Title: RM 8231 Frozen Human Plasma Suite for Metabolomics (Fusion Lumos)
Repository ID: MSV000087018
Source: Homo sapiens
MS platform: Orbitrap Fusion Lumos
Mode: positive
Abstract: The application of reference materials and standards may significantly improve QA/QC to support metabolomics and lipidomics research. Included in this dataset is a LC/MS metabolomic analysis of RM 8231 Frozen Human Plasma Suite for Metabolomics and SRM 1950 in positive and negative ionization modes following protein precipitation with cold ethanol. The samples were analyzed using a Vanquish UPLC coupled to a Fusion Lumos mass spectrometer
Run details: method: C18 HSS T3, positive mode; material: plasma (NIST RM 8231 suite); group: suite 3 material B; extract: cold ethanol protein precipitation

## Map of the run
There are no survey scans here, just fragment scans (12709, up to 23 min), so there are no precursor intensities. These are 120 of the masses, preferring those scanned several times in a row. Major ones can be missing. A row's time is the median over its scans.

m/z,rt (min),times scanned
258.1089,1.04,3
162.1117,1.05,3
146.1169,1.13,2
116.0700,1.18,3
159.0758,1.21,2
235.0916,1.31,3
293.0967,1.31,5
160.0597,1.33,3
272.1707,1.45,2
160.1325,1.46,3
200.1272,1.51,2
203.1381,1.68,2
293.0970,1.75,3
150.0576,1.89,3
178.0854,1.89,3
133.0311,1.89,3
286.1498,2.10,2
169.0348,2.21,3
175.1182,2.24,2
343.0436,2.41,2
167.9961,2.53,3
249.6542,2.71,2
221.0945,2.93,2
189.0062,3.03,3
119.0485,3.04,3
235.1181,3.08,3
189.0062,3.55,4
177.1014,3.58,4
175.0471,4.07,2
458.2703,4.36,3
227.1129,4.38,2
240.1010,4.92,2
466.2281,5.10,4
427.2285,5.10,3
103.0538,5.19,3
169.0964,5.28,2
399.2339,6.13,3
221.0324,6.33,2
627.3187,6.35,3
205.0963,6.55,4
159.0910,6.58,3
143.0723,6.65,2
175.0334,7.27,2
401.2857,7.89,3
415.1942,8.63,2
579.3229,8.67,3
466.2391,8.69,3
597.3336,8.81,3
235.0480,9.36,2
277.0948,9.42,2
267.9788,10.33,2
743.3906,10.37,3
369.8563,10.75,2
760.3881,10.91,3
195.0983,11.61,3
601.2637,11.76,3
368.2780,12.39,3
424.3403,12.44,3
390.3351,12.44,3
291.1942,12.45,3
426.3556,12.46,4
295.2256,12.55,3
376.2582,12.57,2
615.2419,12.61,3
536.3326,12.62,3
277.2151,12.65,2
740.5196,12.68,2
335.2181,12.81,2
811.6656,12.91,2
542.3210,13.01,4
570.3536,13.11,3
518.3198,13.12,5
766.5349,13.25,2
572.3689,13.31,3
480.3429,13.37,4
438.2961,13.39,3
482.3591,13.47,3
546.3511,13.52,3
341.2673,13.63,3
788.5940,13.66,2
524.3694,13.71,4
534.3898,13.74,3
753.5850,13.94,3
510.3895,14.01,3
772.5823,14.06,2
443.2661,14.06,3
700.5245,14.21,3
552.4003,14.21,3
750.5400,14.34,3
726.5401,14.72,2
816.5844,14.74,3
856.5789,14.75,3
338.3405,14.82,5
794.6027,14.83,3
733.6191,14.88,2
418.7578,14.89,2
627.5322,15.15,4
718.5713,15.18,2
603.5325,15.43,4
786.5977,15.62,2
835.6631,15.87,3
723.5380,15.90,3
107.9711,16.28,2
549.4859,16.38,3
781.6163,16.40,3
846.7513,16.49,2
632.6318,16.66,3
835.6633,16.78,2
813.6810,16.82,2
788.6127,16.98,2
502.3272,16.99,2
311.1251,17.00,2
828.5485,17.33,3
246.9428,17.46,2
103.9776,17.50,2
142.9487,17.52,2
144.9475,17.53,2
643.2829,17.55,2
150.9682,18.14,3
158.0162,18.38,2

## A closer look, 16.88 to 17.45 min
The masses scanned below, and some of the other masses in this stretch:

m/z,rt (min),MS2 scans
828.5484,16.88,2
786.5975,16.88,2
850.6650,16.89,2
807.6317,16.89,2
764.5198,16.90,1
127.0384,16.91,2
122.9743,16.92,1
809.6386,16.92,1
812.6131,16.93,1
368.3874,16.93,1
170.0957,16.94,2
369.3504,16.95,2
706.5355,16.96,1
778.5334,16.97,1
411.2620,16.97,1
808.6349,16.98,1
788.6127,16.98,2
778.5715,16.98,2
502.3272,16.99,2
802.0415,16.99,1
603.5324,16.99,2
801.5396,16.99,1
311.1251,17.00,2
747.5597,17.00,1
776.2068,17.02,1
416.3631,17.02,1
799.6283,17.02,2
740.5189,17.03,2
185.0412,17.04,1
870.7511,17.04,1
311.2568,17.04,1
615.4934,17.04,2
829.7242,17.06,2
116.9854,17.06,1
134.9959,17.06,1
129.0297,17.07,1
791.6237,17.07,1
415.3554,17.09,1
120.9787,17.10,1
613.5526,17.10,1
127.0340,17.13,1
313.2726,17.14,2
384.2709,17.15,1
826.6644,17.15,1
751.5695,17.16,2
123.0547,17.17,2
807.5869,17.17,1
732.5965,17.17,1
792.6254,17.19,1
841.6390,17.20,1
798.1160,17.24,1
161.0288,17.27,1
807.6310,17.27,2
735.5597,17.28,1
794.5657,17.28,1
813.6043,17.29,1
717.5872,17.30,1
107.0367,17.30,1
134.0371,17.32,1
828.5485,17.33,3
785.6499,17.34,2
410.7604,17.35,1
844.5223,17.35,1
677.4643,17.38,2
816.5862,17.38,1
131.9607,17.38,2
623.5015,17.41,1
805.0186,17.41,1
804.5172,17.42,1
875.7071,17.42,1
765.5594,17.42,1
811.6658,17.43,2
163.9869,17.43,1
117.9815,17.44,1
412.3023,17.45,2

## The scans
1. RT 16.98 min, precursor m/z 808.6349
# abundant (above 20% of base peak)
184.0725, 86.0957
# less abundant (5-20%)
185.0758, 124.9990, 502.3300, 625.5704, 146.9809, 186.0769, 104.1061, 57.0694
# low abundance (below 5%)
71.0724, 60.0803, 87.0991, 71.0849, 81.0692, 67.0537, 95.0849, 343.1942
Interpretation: Best ion formula, uncertain: C45H89N2NaO6P+. What was isolated is the M+1 isotope of that ion. Estimated probability 0.87.

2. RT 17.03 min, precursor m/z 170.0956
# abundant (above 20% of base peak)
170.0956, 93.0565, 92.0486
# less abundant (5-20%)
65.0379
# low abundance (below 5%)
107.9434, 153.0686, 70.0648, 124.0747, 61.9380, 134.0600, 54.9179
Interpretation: Composition C12H12N+; not identified further. Estimated probability 1.00. Class: Benzene and substituted derivatives.
Peaks: 170.0956 C12H12N+ (precursor) | 153.0686 C12H9+ (loss of NH3) | 93.0565 C6H7N+• | 92.0486 C6H6N+ (loss of C6H6) | 70.0648 C4H8N+ (loss of C8H4) | 65.0379 C5H5+ (loss of C7H7N)

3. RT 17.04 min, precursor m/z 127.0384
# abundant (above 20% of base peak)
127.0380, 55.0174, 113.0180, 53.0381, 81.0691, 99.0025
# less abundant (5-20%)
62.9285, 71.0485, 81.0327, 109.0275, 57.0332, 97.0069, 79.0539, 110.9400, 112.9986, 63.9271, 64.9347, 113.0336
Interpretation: Precursor loses H2O to 109.0275, CH2O2 to 81.0327, C2H2O3 to 53.0381. Low-mass fragments fit 113.0336 C4H5N2O2+, 109.0275 C6H5O2+, 81.0327 C5H5O+, 79.0539 C6H7+, 71.0485 C4H7O+, 57.0332 C3H5O+, 55.0174 C3H3O+, 53.0381 C4H5+. Formula: undetermined. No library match.

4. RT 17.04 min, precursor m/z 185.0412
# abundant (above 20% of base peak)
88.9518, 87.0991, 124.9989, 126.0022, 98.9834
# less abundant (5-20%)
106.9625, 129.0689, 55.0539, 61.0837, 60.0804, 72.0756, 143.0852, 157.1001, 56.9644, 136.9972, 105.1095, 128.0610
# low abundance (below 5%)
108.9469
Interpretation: Low-mass fragments fit 55.0539 C4H7+. Formula: undetermined. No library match.

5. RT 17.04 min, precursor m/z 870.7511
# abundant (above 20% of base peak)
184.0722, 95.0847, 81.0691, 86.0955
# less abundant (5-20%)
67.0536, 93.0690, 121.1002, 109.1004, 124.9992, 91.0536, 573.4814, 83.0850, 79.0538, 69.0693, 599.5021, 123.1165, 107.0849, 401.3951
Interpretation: Low-mass fragments fit 121.1002 C9H13+, 109.1004 C8H13+, 107.0849 C8H11+, 95.0847 C7H11+, 93.0690 C7H9+, 91.0536 C7H7+, 86.0955 C5H12N+, 83.0850 C6H11+, 81.0691 C6H9+, 79.0538 C6H7+, 69.0693 C5H9+, 67.0536 C5H7+. Formula: undetermined. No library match.

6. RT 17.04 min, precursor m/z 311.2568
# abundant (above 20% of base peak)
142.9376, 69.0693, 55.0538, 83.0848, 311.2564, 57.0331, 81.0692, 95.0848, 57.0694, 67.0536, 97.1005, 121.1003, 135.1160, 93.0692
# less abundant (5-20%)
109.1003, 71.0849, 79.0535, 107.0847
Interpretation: Composition C19H35O3+; not identified further. Estimated probability 1.00. Class: Glycerolipids.
Peaks: 311.2564 C19H35O3+ (precursor) | 135.1160 C10H15+ (loss of C9H20O3) | 121.1003 C9H13+ (loss of C10H22O3) | 109.1003 C8H13+ | 107.0847 C8H11+ | 97.1005 C7H13+ | 95.0848 C7H11+ | 93.0692 C7H9+ | 83.0848 C6H11+ | 81.0692 C6H9+ | 79.0535 C6H7+ | 71.0849 C5H11+ | 69.0693 C5H9+ | 67.0536 C5H7+ | 57.0694 C4H9+ | 57.0331 C3H5O+ | 55.0538 C4H7+

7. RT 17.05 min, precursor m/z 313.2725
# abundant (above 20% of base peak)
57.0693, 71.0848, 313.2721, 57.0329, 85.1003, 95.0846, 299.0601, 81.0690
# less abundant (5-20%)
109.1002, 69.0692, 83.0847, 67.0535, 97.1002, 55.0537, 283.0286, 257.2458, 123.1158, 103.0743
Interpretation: Composition C19H37O3+; not identified further. Estimated probability 1.00. Class: Glycerolipids. May be an in-source fragment.
Peaks: 313.2721 C19H37O3+ (precursor) | 257.2458 C16H33O2+ (loss of C3H4O) | 123.1158 C9H15+ (loss of C10H22O3) | 109.1002 C8H13+ | 103.0743 C5H11O2+ | 97.1002 C7H13+ | 95.0846 C7H11+ | 85.1003 C6H13+ | 83.0847 C6H11+ | 81.0690 C6H9+ | 71.0848 C5H11+ | 69.0692 C5H9+ | 67.0535 C5H7+ | 57.0693 C4H9+ | 57.0329 C3H5O+ | 55.0537 C4H7+

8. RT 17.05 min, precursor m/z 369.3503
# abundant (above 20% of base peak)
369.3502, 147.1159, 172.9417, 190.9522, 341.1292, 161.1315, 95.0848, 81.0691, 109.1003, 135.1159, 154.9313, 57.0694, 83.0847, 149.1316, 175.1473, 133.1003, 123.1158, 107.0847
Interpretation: Composition C27H45+; not identified further. Estimated probability 0.93.
Peaks: 369.3502 C27H45+ (precursor) | 175.1473 C13H19+ (loss of C14H26) | 161.1315 C12H17+ | 149.1316 C11H17+ | 147.1159 C11H15+ | 135.1159 C10H15+ | 133.1003 C10H13+ | 123.1158 C9H15+ | 109.1003 C8H13+ | 107.0847 C8H11+ | 95.0848 C7H11+ | 83.0847 C6H11+ | 81.0691 C6H9+ | 57.0694 C4H9+

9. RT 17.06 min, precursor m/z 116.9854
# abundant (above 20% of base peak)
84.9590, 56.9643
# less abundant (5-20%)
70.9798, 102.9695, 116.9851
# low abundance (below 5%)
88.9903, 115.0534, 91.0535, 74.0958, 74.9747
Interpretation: Likely inorganic or metal-containing ion. Estimated probability 0.80.

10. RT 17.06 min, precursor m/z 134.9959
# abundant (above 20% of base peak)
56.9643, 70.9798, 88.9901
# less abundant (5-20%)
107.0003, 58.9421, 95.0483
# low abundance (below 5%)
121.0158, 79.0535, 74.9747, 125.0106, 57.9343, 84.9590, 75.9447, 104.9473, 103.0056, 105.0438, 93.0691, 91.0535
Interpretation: Reads as calcium adduct ion (CaC2H7O4+). Estimated probability 0.93.

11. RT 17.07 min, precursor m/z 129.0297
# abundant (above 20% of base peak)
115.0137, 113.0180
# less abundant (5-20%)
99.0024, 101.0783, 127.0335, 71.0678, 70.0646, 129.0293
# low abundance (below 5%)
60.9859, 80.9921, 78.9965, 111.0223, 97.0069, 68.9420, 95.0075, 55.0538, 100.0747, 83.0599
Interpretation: Reads as magnesium adduct ion (MgC6H5N2+). Estimated probability 0.91.

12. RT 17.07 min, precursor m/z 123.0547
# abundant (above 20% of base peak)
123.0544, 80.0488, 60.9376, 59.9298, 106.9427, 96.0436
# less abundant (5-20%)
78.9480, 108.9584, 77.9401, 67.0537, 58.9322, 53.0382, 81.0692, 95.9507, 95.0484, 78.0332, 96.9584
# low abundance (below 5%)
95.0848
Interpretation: Best structure, with high confidence: Nicotinamide, NC(=O)c1cccnc1 (C6H6N2O, [M+H]+).

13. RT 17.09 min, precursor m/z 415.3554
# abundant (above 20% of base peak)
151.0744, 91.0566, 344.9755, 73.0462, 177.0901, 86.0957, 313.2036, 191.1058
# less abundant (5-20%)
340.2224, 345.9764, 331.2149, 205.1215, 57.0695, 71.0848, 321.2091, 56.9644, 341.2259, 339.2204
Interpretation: Low-mass fragments fit 151.0744 C9H11O2+, 86.0957 C5H12N+, 71.0848 C5H11+, 57.0695 C4H9+. Often a marker: 86.0957 (leucine or isoleucine immonium); isomers are possible. Formula: undetermined. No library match.

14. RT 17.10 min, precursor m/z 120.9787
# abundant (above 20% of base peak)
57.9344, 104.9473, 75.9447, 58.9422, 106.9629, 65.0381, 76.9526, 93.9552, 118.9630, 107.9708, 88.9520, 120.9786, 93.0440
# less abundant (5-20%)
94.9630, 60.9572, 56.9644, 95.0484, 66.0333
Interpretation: Likely inorganic or metal-containing ion. Estimated probability 0.80.

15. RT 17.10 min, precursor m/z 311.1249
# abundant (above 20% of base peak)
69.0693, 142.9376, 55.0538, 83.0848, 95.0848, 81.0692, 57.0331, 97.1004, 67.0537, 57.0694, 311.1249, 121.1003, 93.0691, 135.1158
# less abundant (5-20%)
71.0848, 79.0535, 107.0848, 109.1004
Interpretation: Best ion formula, uncertain: C14H28ClOS2+. This scan alone may not settle the call. Estimated probability 0.84.
Peaks: 311.1249 C14H28ClOS2+ (precursor) | 142.9376 C2H4ClOS2+ (loss of C12H24) | 135.1158 C10H15+ | 121.1003 C9H13+ | 109.1004 C8H13+ | 107.0848 C8H11+ | 97.1004 C7H13+ | 95.0848 C7H11+ | 93.0691 C7H9+ | 83.0848 C6H11+ | 81.0692 C6H9+ | 79.0535 C6H7+ | 71.0848 C5H11+ | 69.0693 C5H9+ | 67.0537 C5H7+ | 57.0694 C4H9+ | 57.0331 C3H5O+ | 55.0538 C4H7+

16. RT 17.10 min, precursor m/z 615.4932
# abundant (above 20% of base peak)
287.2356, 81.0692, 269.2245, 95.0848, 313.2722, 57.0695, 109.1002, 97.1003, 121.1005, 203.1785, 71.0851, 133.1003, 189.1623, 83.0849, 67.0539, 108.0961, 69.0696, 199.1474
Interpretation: Low-mass fragments fit 133.1003 C10H13+, 121.1005 C9H13+, 109.1002 C8H13+, 97.1003 C7H13+, 95.0848 C7H11+, 83.0849 C6H11+, 81.0692 C6H9+, 71.0851 C5H11+, 69.0696 C5H9+, 67.0539 C5H7+, 57.0695 C4H9+. Candidate ion formulas, none certain: C34H67N2O7+, score 0.18. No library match.

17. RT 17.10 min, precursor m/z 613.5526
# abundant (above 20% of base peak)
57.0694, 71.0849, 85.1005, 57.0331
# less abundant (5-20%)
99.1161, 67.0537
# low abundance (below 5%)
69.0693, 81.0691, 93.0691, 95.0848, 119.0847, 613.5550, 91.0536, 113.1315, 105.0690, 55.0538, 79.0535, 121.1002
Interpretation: Candidate ion formulas, none certain: C41H73O3+, score 0.88. The first would be C41H72O3 as [M+H]+. If C41H73O3+: peaks explained: 99.1161 C7H15+, 85.1005 C6H13+, 71.0849 C5H11+, 69.0693 C5H9+, 67.0537 C5H7+, 57.0694 C4H9+, 57.0331 C3H5O+. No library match.

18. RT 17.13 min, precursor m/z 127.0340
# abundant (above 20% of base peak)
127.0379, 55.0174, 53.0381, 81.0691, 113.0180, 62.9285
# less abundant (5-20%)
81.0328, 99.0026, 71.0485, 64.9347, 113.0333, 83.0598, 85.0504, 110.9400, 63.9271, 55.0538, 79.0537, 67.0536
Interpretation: Precursor loses C2H4 to 99.0026. Low-mass fragments fit 71.0485 C4H7O+. Formula: undetermined. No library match.

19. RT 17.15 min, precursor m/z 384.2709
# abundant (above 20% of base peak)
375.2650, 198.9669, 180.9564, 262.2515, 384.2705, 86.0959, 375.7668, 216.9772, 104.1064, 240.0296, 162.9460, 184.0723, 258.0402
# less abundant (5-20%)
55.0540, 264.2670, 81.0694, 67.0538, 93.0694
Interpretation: Low-mass fragments fit 104.1064 C5H14NO+, 93.0694 C7H9+, 86.0959 C5H12N+, 81.0694 C6H9+, 67.0538 C5H7+, 55.0540 C4H7+. Often a marker: 104.1064 (choline); isomers are possible. Formula: undetermined. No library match.

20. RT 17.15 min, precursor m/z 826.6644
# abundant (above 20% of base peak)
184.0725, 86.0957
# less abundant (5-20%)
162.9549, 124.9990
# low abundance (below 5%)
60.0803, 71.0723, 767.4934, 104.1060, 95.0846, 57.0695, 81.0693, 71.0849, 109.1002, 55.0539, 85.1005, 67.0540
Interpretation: [M+H]+ of PC O-40:3, C48H92NO7P (rule-based lipid annotation).
Peaks: 184.0725 C5H15NO4P+ | 124.9990 C2H6O4P+ | 86.0957 C5H12N+

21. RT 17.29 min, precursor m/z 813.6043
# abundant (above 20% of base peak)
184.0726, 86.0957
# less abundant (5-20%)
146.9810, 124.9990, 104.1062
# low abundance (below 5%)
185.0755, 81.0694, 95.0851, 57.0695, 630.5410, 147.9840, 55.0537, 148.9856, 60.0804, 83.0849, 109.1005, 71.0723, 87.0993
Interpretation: Low-mass fragments fit 104.1062 C5H14NO+, 86.0957 C5H12N+. Formula: undetermined. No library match.

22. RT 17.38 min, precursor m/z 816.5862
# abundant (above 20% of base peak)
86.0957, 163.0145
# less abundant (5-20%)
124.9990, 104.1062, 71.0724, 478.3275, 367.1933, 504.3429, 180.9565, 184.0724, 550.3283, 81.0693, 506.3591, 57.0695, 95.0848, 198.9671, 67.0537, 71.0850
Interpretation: Best ion formula, uncertain: C48H83NO7P+. This ion alone may not settle the call. Estimated probability 0.80.
Peaks: 506.3591 C33H48NO3+ | 478.3275 C31H44NO3+ | 184.0724 C5H15NO4P+ | 163.0145 C5H8O4P+ | 124.9990 C2H6O4P+ | 104.1062 C5H14NO+ | 95.0848 C7H11+ | 86.0957 C5H12N+ | 81.0693 C6H9+ | 71.0850 C5H11+ | 67.0537 C5H7+ | 57.0695 C4H9+

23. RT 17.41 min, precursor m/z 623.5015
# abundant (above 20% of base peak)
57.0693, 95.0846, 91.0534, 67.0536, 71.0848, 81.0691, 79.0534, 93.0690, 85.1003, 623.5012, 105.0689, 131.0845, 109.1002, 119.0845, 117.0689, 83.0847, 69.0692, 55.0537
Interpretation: Best ion formula, uncertain: C41H67O4+.
Peaks: 623.5012 C41H67O4+ (precursor) | 131.0845 C10H11+ | 119.0845 C9H11+ | 117.0689 C9H9+ | 109.1002 C8H13+ | 105.0689 C8H9+ | 95.0846 C7H11+ | 93.0690 C7H9+ | 91.0534 C7H7+ | 85.1003 C6H13+ | 83.0847 C6H11+ | 81.0691 C6H9+ | 79.0534 C6H7+ | 71.0848 C5H11+ | 69.0692 C5H9+ | 67.0536 C5H7+ | 57.0693 C4H9+ | 55.0537 C4H7+

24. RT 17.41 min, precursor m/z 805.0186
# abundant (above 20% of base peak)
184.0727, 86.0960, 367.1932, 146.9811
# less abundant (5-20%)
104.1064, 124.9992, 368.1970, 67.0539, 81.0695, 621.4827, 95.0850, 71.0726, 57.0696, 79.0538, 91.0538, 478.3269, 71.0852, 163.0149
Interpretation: Low-mass fragments fit 104.1064 C5H14NO+, 95.0850 C7H11+, 91.0538 C7H7+, 86.0960 C5H12N+, 81.0695 C6H9+, 79.0538 C6H7+, 71.0852 C5H11+, 67.0539 C5H7+, 57.0696 C4H9+. Formula: undetermined. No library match.

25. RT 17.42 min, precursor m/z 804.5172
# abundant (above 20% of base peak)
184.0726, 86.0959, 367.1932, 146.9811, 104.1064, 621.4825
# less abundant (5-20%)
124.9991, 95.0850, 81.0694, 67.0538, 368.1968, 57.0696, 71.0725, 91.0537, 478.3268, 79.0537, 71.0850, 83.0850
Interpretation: Low-mass fragments fit 104.1064 C5H14NO+, 95.0850 C7H11+, 91.0537 C7H7+, 86.0959 C5H12N+, 83.0850 C6H11+, 81.0694 C6H9+, 79.0537 C6H7+, 71.0850 C5H11+, 67.0538 C5H7+, 57.0696 C4H9+. Often a marker: 104.1064 (choline); isomers are possible. Formula: undetermined. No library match.

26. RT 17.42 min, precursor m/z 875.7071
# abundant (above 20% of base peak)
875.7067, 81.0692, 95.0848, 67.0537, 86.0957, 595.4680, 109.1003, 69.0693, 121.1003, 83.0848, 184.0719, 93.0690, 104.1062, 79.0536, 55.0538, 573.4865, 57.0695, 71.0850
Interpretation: Low-mass fragments fit 121.1003 C9H13+, 109.1003 C8H13+, 104.1062 C5H14NO+, 95.0848 C7H11+, 93.0690 C7H9+, 86.0957 C5H12N+, 83.0848 C6H11+, 81.0692 C6H9+, 79.0536 C6H7+, 71.0850 C5H11+, 69.0693 C5H9+, 67.0537 C5H7+, 57.0695 C4H9+, 55.0538 C4H7+. Often a marker: 104.1062 (choline); isomers are possible. Formula: undetermined. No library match.

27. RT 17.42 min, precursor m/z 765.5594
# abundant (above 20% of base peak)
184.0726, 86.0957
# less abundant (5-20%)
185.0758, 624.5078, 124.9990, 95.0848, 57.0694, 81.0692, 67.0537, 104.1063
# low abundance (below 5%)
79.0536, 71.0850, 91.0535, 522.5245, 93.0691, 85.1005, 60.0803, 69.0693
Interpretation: Tentatively the lipid PC O-36:6 (C44H78NO7P, [M+H]+). What was isolated is the M+1 isotope of that ion. Estimated probability 0.51.

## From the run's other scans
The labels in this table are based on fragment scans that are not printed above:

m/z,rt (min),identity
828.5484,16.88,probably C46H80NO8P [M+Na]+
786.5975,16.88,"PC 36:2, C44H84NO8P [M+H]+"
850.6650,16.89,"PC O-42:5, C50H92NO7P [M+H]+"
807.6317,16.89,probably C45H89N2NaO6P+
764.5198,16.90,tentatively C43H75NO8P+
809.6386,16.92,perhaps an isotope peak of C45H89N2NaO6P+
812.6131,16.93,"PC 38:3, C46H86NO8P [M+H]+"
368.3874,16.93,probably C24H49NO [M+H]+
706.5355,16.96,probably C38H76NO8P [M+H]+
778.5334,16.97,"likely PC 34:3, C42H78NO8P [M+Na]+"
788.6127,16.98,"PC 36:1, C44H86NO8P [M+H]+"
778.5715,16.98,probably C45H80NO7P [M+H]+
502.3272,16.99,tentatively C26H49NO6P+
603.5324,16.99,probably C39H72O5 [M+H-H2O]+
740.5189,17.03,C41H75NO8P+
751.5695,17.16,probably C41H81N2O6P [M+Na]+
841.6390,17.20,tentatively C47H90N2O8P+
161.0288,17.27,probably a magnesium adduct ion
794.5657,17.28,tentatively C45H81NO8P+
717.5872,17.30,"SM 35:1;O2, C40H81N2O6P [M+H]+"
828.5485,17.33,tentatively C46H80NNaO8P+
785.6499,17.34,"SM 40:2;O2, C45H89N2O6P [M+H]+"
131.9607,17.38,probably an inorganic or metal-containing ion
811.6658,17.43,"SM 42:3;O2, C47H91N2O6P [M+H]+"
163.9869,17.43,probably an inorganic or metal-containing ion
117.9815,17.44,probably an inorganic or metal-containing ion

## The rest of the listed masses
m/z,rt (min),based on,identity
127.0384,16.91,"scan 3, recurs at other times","not assigned (perhaps background, or a peak's tail)"
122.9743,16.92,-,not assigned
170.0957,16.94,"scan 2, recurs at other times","C12H12N+ (perhaps background, or a peak's tail)"
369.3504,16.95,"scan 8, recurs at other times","C27H45+ (perhaps background, or a peak's tail)"
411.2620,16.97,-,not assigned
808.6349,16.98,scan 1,perhaps an isotope peak of C45H89N2NaO6P+
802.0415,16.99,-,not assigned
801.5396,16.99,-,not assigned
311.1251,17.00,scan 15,tentatively C14H28ClOS2+
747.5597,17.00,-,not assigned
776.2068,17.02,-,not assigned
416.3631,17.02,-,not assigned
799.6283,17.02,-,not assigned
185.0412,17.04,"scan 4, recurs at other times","not assigned (perhaps background, or a peak's tail)"
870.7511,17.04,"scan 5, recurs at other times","not assigned (perhaps background, or a peak's tail)"
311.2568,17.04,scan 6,C19H35O3+
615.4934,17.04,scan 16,not assigned
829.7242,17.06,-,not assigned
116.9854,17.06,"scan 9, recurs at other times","probably an inorganic or metal-containing ion (perhaps background, or a peak's tail)"
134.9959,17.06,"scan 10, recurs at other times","probably a calcium adduct ion (perhaps background, or a peak's tail)"
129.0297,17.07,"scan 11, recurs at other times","probably a magnesium adduct ion (perhaps background, or a peak's tail)"
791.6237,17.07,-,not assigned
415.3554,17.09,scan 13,not assigned
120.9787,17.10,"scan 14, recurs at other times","probably an inorganic or metal-containing ion (perhaps background, or a peak's tail)"
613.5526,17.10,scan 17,not assigned
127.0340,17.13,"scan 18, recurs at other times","not assigned (perhaps background, or a peak's tail)"
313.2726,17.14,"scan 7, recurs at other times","C19H37O3+ (perhaps background, or a peak's tail)"
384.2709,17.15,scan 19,not assigned
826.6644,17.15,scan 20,"PC O-40:3, C48H92NO7P [M+H]+"
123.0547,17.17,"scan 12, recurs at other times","likely Nicotinamide, C6H6N2O [M+H]+ (perhaps background, or a peak's tail)"
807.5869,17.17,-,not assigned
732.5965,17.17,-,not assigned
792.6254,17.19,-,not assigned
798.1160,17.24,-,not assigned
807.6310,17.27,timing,probably [M+Na]+ of the molecule that gives 785.6499 (SM 40:2;O2)
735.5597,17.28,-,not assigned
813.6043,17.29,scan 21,not assigned
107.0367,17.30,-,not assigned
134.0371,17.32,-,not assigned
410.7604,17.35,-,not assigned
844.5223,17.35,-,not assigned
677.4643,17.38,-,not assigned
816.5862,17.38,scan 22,tentatively C48H83NO7P+
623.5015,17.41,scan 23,tentatively C41H67O4+
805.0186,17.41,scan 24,not assigned
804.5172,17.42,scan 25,not assigned
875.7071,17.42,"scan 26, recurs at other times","not assigned (perhaps background, or a peak's tail)"
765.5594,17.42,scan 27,perhaps an isotope peak of C44H79NO7P+
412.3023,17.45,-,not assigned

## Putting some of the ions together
- At 17.34 min, 2 masses probably come from one molecule, SM 40:2;O2 (C45H89N2O6P): 785.6499 [M+H]+ and 807.6310 [M+Na]+.